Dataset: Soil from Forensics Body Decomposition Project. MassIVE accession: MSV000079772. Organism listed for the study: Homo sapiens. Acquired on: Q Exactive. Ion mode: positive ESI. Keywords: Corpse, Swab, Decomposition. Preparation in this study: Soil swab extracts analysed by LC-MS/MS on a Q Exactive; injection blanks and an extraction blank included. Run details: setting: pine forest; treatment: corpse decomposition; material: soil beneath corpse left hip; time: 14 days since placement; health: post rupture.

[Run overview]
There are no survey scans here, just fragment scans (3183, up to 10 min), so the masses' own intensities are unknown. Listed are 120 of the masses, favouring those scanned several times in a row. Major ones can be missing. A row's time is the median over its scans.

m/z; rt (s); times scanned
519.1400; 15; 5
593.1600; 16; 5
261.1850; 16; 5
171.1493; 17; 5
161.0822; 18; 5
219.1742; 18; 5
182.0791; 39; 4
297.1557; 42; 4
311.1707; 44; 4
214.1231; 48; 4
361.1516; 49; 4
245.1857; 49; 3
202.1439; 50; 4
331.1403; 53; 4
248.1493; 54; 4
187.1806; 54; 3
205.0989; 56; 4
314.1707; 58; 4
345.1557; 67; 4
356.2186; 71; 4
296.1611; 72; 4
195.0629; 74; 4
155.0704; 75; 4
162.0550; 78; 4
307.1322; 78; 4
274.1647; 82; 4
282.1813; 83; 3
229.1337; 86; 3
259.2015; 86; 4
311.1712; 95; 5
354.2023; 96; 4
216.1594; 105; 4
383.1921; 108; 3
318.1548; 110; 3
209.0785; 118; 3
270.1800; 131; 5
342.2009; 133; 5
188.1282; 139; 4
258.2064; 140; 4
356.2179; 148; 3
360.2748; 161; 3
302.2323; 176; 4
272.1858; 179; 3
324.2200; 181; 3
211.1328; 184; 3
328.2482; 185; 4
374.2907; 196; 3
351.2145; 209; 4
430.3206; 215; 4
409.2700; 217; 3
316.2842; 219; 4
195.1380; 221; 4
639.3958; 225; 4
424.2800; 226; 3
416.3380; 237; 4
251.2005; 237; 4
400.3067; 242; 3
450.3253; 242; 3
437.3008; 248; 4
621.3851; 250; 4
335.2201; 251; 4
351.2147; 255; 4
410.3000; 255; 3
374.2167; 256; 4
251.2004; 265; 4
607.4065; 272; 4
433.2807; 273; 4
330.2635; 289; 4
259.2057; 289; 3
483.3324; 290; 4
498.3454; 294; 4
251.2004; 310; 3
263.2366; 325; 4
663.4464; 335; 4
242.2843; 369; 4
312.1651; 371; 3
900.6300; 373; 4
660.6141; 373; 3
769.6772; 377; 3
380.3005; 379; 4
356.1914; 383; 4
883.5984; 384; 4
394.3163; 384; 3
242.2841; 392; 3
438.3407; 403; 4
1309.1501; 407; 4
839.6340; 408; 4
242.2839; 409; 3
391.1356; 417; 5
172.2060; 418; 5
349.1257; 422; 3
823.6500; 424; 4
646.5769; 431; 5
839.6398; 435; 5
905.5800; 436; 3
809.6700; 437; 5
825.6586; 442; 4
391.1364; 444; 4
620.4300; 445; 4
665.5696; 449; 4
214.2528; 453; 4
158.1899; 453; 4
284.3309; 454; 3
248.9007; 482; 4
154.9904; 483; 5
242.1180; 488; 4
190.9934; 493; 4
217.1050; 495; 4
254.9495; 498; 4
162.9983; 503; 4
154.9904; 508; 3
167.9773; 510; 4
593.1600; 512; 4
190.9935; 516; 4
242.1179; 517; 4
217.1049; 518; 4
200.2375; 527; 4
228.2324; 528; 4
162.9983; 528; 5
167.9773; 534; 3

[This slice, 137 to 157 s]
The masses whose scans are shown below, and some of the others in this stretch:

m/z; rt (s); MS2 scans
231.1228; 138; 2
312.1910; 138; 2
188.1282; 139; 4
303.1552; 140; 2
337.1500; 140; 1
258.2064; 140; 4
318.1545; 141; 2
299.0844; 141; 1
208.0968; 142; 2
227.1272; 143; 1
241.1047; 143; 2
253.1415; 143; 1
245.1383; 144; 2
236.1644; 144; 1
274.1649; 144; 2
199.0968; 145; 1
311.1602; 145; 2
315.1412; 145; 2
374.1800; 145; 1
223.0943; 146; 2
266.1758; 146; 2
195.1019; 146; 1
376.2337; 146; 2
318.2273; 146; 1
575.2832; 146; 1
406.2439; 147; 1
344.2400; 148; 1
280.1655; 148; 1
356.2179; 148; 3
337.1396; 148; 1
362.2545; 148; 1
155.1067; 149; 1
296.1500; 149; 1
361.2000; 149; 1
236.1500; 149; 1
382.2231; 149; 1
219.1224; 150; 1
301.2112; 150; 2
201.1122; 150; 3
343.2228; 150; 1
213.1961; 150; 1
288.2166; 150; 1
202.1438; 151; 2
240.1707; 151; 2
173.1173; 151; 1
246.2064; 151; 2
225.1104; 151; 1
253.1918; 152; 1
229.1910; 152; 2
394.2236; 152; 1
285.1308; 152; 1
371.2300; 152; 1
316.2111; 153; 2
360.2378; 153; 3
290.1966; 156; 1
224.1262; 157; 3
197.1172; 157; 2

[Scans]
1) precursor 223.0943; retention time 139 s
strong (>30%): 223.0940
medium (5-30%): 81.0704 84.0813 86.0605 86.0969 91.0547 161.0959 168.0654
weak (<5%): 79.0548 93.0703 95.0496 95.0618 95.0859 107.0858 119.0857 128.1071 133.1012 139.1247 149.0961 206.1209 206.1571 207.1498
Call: Small ions: 107.0858 C8H11+, 95.0859 C7H11+, 95.0496 C6H7O+, 93.0703 C7H9+, 86.0969 C5H12N+, 86.0605 C4H8NO+, 84.0813 C5H10N+, 81.0704 C6H9+, 79.0548 C6H7+. Possible markers: 86.0969 (leucine or isoleucine immonium), 84.0813 (lysine or pipecolate immonium).

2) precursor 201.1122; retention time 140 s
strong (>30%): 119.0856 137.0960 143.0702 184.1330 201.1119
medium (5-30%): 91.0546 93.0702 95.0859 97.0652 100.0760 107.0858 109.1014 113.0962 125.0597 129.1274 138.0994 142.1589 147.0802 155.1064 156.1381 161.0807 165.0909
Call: Likely formula C10H16O4 ([M+H]+, ion C10H17O4+). (p = 0.84).
Annotated peaks: 91.0546 = C7H7+; 93.0702 = C7H9+; 95.0859 = C7H11+; 97.0652 = C6H9O+; 107.0858 = C8H11+ (loss of C2H6O4); 109.1014 = C8H13+ (loss of C2H4O4); 113.0962 = C7H13O+ (loss of C3H4O3); 119.0856 = C9H11+; 125.0597 = C7H9O2+ (loss of C3H8O2); 129.1274 = C8H17O+ (loss of C2O3); 137.0960 = C9H13O+ (loss of CH2O2 + H2O); 143.0702 = C7H11O3+ (loss of C3H6O); 147.0802 = C10H11O+ (loss of 3 H2O); 155.1064 = C9H15O2+ (loss of CH2O2); 161.0807 = C7H13O4+ (loss of C3H4); 165.0909 = C10H13O2+ (loss of 2 H2O); 201.1119 = C10H17O4+ (precursor)

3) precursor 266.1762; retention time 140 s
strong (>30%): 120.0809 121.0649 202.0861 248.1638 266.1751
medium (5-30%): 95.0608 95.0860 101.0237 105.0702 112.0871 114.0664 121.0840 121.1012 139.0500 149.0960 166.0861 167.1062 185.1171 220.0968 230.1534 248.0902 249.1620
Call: Best ion formula, uncertain: C15H24NO3+. The call may need more than this one scan.

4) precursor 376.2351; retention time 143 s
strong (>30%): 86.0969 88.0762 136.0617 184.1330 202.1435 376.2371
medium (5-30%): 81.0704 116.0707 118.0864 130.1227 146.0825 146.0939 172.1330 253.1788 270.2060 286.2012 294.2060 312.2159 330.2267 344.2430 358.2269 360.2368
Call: Small ions: 136.0617 C5H6N5+, 130.1227 C7H16NO+, 118.0864 C5H12NO2+, 116.0707 C5H10NO2+, 88.0762 C4H10NO+, 86.0969 C5H12N+, 81.0704 C6H9+. Possible markers: 136.0617 (protonated adenine), 86.0969 (leucine or isoleucine immonium).

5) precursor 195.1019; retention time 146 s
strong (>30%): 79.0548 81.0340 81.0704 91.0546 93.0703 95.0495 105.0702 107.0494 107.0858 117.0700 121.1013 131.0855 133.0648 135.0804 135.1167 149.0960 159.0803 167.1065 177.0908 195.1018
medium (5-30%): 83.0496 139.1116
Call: Composition C11H15O3+; not identified further. (p = 1.00).
Annotated peaks: 79.0548 = C6H7+; 81.0340 = C5H5O+; 81.0704 = C6H9+; 83.0496 = C5H7O+; 91.0546 = C7H7+; 93.0703 = C7H9+; 95.0495 = C6H7O+; 105.0702 = C8H9+ (loss of C3H6O3); 107.0494 = C7H7O+ (loss of C4H8O2); 107.0858 = C8H11+ (loss of C3H4O3); 117.0700 = C9H9+ (loss of C2H6O3); 131.0855 = C10H11+ (loss of CH2O2 + H2O); 133.0648 = C9H9O+ (loss of C2H6O2); 135.0804 = C9H11O+ (loss of C2H4O2); 139.1116 = C9H15O+ (loss of C2O2); 149.0960 = C10H13O+ (loss of CH2O2); 159.0803 = C11H11O+ (loss of 2 H2O); 167.1065 = C10H15O2+ (loss of CO); 177.0908 = C11H13O2+ (loss of H2O); 195.1018 = C11H15O3+ (precursor)

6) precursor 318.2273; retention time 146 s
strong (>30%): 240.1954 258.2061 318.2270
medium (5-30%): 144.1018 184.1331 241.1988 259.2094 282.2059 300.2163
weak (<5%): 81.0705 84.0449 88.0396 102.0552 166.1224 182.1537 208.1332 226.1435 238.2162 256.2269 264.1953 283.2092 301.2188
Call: Likely formula C16H31NO5 ([M+H]+, ion C16H32NO5+). (p = 0.99).
Annotated peaks: 144.1018 = C7H14NO2+; 166.1224 = C10H16NO+; 182.1537 = C11H20NO+; 184.1331 = C10H18NO2+; 238.2162 = C15H28NO+ (loss of CH4O4); 240.1954 = C14H26NO2+ (loss of C2H6O3); 256.2269 = C15H30NO2+ (loss of CH2O3); 258.2061 = C14H28NO3+ (loss of C2H4O2); 264.1953 = C16H26NO2+ (loss of 3 H2O); 282.2059 = C16H28NO3+ (loss of 2 H2O); 300.2163 = C16H30NO4+ (loss of H2O); 318.2270 = C16H32NO5+ (precursor)

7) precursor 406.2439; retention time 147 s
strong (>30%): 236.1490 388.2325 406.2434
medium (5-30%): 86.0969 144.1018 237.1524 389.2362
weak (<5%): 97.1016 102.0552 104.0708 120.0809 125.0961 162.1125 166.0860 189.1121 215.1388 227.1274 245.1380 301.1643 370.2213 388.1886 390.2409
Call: Likely formula C19H35NO8 ([M+H]+, ion C19H36NO8+). (p = 0.94).
Annotated peaks: 86.0969 = C5H12N+; 97.1016 = C7H13+; 144.1018 = C7H14NO2+; 162.1125 = C7H16NO3+; 236.1490 = C10H22NO5+; 388.2325 = C19H34NO7+ (loss of H2O); 406.2434 = C19H36NO8+ (precursor)

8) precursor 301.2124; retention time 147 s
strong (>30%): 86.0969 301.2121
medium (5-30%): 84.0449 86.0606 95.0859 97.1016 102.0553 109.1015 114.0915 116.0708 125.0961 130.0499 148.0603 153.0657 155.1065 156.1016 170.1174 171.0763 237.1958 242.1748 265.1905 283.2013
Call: Best ion formula, uncertain: C15H29N2O4+. A better scan would help confirm this. (p = 0.76).
Annotated peaks: 84.0449 = C4H6NO+; 86.0606 = C4H8NO+; 86.0969 = C5H12N+; 95.0859 = C7H11+; 97.1016 = C7H13+; 102.0553 = C4H8NO2+; 109.1015 = C8H13+; 114.0915 = C6H12NO+; 116.0708 = C5H10NO2+; 130.0499 = C5H8NO3+; 148.0603 = C5H10NO4+; 153.0657 = C7H9N2O2+; 155.1065 = C9H15O2+; 156.1016 = C8H14NO2+; 170.1174 = C9H16NO2+; 171.0763 = C7H11N2O3+; 237.1958 = C14H25N2O+ (loss of CH2O2 + H2O); 242.1748 = C13H24NO3+ (loss of C2H5NO); 265.1905 = C15H25N2O2+ (loss of 2 H2O); 283.2013 = C15H27N2O3+ (loss of H2O); 301.2121 = C15H29N2O4+ (precursor)

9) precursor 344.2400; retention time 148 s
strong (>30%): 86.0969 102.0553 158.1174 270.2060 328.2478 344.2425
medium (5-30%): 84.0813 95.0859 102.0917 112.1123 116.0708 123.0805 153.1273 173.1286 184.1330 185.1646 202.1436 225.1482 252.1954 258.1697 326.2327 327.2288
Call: Small ions: 123.0805 C8H11O+, 116.0708 C5H10NO2+, 112.1123 C7H14N+, 102.0917 C5H12NO+, 102.0553 C4H8NO2+, 95.0859 C7H11+, 86.0969 C5H12N+, 84.0813 C5H10N+. Possible markers: 86.0969 (leucine or isoleucine immonium), 84.0813 (lysine or pipecolate immonium).

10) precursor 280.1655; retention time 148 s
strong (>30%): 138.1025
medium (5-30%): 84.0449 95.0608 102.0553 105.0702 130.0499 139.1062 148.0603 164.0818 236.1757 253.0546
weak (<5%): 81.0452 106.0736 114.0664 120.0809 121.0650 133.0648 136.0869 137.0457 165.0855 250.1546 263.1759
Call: Candidate ion formulas, none certain: C14H22N3O3+, score 0.41. Small ions: 138.1025 C7H12N3+, 130.0499 C5H8NO3+, 105.0702 C8H9+, 102.0553 C4H8NO2+, 95.0608 C5H7N2+, 84.0449 C4H6NO+.

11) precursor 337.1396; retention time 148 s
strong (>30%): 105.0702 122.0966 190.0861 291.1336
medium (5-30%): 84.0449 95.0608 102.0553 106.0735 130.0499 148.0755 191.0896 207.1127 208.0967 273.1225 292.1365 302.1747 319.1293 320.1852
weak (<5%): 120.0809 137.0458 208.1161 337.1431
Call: Likely formula C16H20N2O6 ([M+H]+, ion C16H21N2O6+). (p = 1.00).
Annotated peaks: 84.0449 = C4H6NO+; 95.0608 = C5H7N2+; 102.0553 = C4H8NO2+; 105.0702 = C8H9+; 120.0809 = C8H10N+; 122.0966 = C8H12N+; 130.0499 = C5H8NO3+; 148.0755 = C9H10NO+; 190.0861 = C11H12NO2+; 207.1127 = C11H15N2O2+; 208.0967 = C11H14NO3+; 291.1336 = C15H19N2O4+ (loss of CH2O2); 319.1293 = C16H19N2O5+ (loss of H2O); 337.1431 = C16H21N2O6+ (precursor)
Candidates for C16H20N2O6 [M+H]+, with the chance of each: 0.19 O=C(O)CCC(NC(=O)CC(=O)NCCc1ccccc1)C(=O)O (in silico); 0.81 not listed

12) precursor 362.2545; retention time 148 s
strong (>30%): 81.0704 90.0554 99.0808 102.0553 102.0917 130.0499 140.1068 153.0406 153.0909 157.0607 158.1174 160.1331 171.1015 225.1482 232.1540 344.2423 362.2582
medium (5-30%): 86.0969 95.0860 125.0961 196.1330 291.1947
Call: Small ions: 157.0607 C6H9N2O3+, 130.0499 C5H8NO3+, 102.0917 C5H12NO+, 102.0553 C4H8NO2+, 99.0808 C6H11O+, 95.0860 C7H11+, 90.0554 C3H8NO2+, 86.0969 C5H12N+, 81.0704 C6H9+. Possible markers: 86.0969 (leucine or isoleucine immonium).

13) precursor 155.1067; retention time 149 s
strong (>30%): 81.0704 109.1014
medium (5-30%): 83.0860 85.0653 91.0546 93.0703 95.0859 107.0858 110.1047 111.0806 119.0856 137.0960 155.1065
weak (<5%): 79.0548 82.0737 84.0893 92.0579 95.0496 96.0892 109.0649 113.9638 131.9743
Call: Composition C9H15O2+; not identified further. May be an in-source fragment. (p = 1.00).
Annotated peaks: 79.0548 = C6H7+ (loss of C3H8O2); 81.0704 = C6H9+ (loss of C3H6O2); 83.0860 = C6H11+ (loss of C3H4O2); 85.0653 = C5H9O+ (loss of C4H6O); 91.0546 = C7H7+; 93.0703 = C7H9+ (loss of C2H6O2); 95.0859 = C7H11+ (loss of C2H4O2); 107.0858 = C8H11+ (loss of CH4O2); 109.1014 = C8H13+ (loss of CH2O2); 111.0806 = C7H11O+ (loss of C2H4O); 119.0856 = C9H11+ (loss of 2 H2O); 137.0960 = C9H13O+ (loss of H2O); 155.1065 = C9H15O2+ (precursor)

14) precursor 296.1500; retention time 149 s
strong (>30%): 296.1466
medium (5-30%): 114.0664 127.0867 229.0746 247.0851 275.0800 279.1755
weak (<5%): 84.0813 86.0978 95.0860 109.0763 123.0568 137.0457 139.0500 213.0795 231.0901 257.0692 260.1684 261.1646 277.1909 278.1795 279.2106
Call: Small ions: 127.0867 C6H11N2O+, 114.0664 C4H8N3O+, 109.0763 C6H9N2+, 95.0860 C7H11+, 84.0813 C5H10N+. Possible markers: 84.0813 (lysine or pipecolate immonium).

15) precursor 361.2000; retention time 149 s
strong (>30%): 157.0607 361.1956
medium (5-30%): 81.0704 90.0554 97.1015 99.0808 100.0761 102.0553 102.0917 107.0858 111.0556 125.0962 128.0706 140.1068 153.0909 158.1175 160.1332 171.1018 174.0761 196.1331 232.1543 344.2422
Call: Small ions: 171.1018 C9H15O3+, 160.1332 C8H18NO2+, 157.0607 C6H9N2O3+, 128.0706 C6H10NO2+, 111.0556 C5H7N2O+, 107.0858 C8H11+, 102.0917 C5H12NO+, 102.0553 C4H8NO2+, 100.0761 C5H10NO+, 99.0808 C6H11O+, 97.1015 C7H13+, 90.0554 C3H8NO2+, 81.0704 C6H9+.

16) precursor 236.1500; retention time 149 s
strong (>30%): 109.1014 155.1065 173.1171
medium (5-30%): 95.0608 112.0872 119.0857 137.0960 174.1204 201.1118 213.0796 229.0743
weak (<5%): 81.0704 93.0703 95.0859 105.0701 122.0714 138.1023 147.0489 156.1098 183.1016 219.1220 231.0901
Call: Likely formula C10H18O5 ([M+NH4]+, ion C10H22NO5+). (p = 0.93).
Annotated peaks: 95.0859 = C7H11+; 109.1014 = C8H13+; 119.0857 = C9H11+; 137.0960 = C9H13O+; 155.1065 = C9H15O2+; 173.1171 = C9H17O3+ (loss of CH5NO2); 201.1118 = C10H17O4+ (loss of H2O + NH3)
Candidates for C10H18O5 [M+NH4]+, with the chance of each: 0.24 2-Hydroxydecanedioic acid, O=C(O)CCCCCCCC(O)C(=O)O; 0.76 not listed

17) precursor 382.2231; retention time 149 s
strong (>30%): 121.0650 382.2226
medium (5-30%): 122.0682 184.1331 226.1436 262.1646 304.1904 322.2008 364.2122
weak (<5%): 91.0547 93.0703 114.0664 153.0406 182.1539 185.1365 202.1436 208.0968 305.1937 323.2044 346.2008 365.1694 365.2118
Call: Best ion formula, uncertain: C20H32NO6+. (p = 0.65).
Annotated peaks: 121.0650 = C8H9O+; 184.1331 = C10H18NO2+; 202.1436 = C10H20NO3+; 226.1436 = C12H20NO3+; 262.1646 = C12H24NO5+; 304.1904 = C18H26NO3+ (loss of C2H6O3); 322.2008 = C18H28NO4+ (loss of C2H4O2); 346.2008 = C20H28NO4+ (loss of 2 H2O); 364.2122 = C20H30NO5+ (loss of H2O); 382.2226 = C20H32NO6+ (precursor)

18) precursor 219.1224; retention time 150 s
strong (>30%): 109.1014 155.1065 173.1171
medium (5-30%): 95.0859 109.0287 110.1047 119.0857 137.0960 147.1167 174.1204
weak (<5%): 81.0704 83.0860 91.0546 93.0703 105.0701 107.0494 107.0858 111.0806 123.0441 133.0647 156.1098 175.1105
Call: Likely formula C10H18O5 ([M+H]+, ion C10H19O5+). (p = 0.97).
Annotated peaks: 81.0704 = C6H9+; 95.0859 = C7H11+; 109.0287 = C6H5O2+; 109.1014 = C8H13+; 119.0857 = C9H11+; 137.0960 = C9H13O+; 155.1065 = C9H15O2+ (loss of CH2O2 + H2O); 173.1171 = C9H17O3+ (loss of CH2O2)
Candidates for C10H18O5 [M+H]+, with the chance of each: 0.44 2-Hydroxydecanedioic acid, O=C(O)CCCCCCCC(O)C(=O)O; 0.56 not listed

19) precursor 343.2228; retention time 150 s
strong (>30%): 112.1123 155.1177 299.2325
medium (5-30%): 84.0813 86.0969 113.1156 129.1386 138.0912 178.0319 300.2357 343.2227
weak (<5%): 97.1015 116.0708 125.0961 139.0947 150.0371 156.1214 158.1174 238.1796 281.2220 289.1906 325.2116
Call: Best ion formula, uncertain: C17H31N2O5+. (p = 0.78).
Annotated peaks: 84.0813 = C5H10N+; 86.0969 = C5H12N+; 112.1123 = C7H14N+; 129.1386 = C7H17N2+; 138.0912 = C8H12NO+; 155.1177 = C8H15N2O+; 299.2325 = C16H31N2O3+ (loss of CO2); 325.2116 = C17H29N2O4+ (loss of H2O); 343.2227 = C17H31N2O5+ (precursor)

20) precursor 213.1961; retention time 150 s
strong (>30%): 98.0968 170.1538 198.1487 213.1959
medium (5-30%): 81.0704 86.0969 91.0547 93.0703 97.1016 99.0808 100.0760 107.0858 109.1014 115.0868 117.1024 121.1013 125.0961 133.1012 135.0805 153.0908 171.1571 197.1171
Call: Likely formula C12H24N2O ([M+H]+, ion C12H25N2O+). (p = 0.76).
Annotated peaks: 81.0704 = C6H9+; 86.0969 = C5H12N+; 91.0547 = C7H7+; 93.0703 = C7H9+; 97.1016 = C7H13+; 98.0968 = C6H12N+; 99.0808 = C6H11O+; 100.0760 = C5H10NO+; 107.0858 = C8H11+; 109.1014 = C8H13+; 115.0868 = C5H11N2O+ (loss of C7H14); 117.1024 = C5H13N2O+ (loss of C7H12); 170.1538 = C10H20NO+ (loss of C2H5N); 213.1959 = C12H25N2O+ (precursor)

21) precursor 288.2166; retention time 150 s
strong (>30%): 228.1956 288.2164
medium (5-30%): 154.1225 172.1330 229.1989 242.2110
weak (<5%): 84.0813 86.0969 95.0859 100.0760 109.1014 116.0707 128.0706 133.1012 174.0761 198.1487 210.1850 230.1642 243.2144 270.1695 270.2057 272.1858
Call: Composition C15H30NO4+; not identified further. (p = 1.00).
Annotated peaks: 128.0706 = C6H10NO2+; 154.1225 = C9H16NO+; 172.1330 = C9H18NO2+; 174.0761 = C7H12NO4+; 228.1956 = C13H26NO2+ (loss of C2H4O2); 242.2110 = C14H28NO2+ (loss of CH2O2); 288.2164 = C15H30NO4+ (precursor)

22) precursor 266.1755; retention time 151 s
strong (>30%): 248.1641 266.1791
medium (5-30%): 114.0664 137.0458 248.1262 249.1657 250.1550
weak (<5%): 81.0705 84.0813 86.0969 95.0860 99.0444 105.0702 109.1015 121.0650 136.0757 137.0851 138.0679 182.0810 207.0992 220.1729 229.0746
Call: Small ions: 136.0757 C8H10NO+, 121.0650 C8H9O+, 109.1015 C8H13+, 105.0702 C8H9+, 99.0444 C5H7O2+, 95.0860 C7H11+, 86.0969 C5H12N+, 84.0813 C5H10N+, 81.0705 C6H9+.

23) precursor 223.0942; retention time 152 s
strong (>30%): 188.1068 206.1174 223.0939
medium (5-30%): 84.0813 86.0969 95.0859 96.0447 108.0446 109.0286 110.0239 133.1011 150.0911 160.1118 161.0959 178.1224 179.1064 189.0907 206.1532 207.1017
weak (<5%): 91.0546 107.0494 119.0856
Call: Appears at about the same time as scan 2, and the two masses fit one molecule, C10H16O4, as [M+H]+ there and [M+Na]+ here. From this scan alone: Small ions: 95.0859 C7H11+, 86.0969 C5H12N+, 84.0813 C5H10N+. Possible markers: 84.0813 (lysine or pipecolate immonium).

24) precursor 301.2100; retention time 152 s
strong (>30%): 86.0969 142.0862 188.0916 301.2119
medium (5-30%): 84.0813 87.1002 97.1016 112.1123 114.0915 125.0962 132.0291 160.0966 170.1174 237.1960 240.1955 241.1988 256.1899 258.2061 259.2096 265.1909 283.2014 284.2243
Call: Best ion formula, uncertain: C15H29N2O4+. (p = 0.78).
Annotated peaks: 84.0813 = C5H10N+; 86.0969 = C5H12N+; 97.1016 = C7H13+; 112.1123 = C7H14N+; 114.0915 = C6H12NO+; 132.0291 = C4H6NO4+; 142.0862 = C7H12NO2+; 160.0966 = C7H14NO3+; 170.1174 = C9H16NO2+; 188.0916 = C8H14NO4+; 237.1960 = C14H25N2O+ (loss of CH2O2 + H2O); 240.1955 = C14H26NO2+ (loss of CH3NO2); 258.2061 = C14H28NO3+ (loss of HNCO); 265.1909 = C15H25N2O2+ (loss of 2 H2O); 283.2014 = C15H27N2O3+ (loss of H2O); 301.2119 = C15H29N2O4+ (precursor)

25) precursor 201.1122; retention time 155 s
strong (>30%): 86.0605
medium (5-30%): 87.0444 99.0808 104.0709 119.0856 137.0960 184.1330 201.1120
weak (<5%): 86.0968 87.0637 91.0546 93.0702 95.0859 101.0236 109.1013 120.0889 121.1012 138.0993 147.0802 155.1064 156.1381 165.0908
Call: Comes out with scan 16, and the two masses fit one molecule, C10H18O5, as [M+NH4]+ there and [M+H-H2O]+ here. The ion is then C10H17O4+.

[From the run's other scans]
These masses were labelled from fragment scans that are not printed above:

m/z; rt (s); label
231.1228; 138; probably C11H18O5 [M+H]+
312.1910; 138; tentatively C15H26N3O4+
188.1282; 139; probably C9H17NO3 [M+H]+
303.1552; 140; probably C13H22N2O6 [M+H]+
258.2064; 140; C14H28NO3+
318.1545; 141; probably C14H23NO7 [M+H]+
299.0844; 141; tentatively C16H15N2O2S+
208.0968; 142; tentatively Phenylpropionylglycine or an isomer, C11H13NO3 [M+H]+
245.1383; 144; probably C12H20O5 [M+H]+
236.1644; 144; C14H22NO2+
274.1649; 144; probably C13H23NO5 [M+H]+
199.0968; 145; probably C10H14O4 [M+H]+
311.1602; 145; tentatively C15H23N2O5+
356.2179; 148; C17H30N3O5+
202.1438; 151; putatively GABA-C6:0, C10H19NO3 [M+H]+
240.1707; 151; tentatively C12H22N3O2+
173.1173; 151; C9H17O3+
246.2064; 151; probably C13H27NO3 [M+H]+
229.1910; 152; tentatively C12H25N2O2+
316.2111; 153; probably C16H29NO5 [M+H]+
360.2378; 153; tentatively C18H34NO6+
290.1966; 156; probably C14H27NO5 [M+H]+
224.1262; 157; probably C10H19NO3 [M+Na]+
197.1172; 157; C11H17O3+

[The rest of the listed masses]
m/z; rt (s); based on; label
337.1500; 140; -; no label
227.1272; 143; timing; probably [M+H-H2O]+ of the molecule that gives 245.1383 (C12H20O5)
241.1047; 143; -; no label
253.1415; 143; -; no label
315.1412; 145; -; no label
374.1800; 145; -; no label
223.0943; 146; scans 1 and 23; no label
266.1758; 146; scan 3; tentatively C15H24NO3+
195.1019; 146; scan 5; C11H15O3+
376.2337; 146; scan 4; no label
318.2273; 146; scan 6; probably C16H31NO5 [M+H]+
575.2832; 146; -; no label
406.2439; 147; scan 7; probably C19H35NO8 [M+H]+
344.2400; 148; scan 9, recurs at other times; no label (perhaps background, or a peak's tail)
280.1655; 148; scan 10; no label
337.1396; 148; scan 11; probably C16H20N2O6 [M+H]+
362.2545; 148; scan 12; no label
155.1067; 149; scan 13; C9H15O2+
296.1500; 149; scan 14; no label
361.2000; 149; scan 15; no label
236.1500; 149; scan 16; probably C10H18O5 [M+NH4]+
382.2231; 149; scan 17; tentatively C20H32NO6+
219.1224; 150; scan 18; probably C10H18O5 [M+H]+
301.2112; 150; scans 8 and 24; tentatively C15H29N2O4+
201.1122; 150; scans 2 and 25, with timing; probably [M+H-H2O]+ of the molecule that gives 219.1224 (C10H18O5)
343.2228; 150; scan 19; tentatively C17H31N2O5+
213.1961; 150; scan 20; probably C12H24N2O [M+H]+
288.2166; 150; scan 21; C15H30NO4+
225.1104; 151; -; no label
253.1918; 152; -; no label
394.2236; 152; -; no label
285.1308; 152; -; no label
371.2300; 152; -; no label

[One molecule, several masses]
- At 144 s, 2 masses probably come from one molecule, C12H20O5: 245.1383 [M+H]+ and 227.1272 [M+H-H2O]+.
- At 150 s, 2 masses probably come from one molecule, C10H18O5: 219.1224 [M+H]+ and 201.1122 [M+H-H2O]+.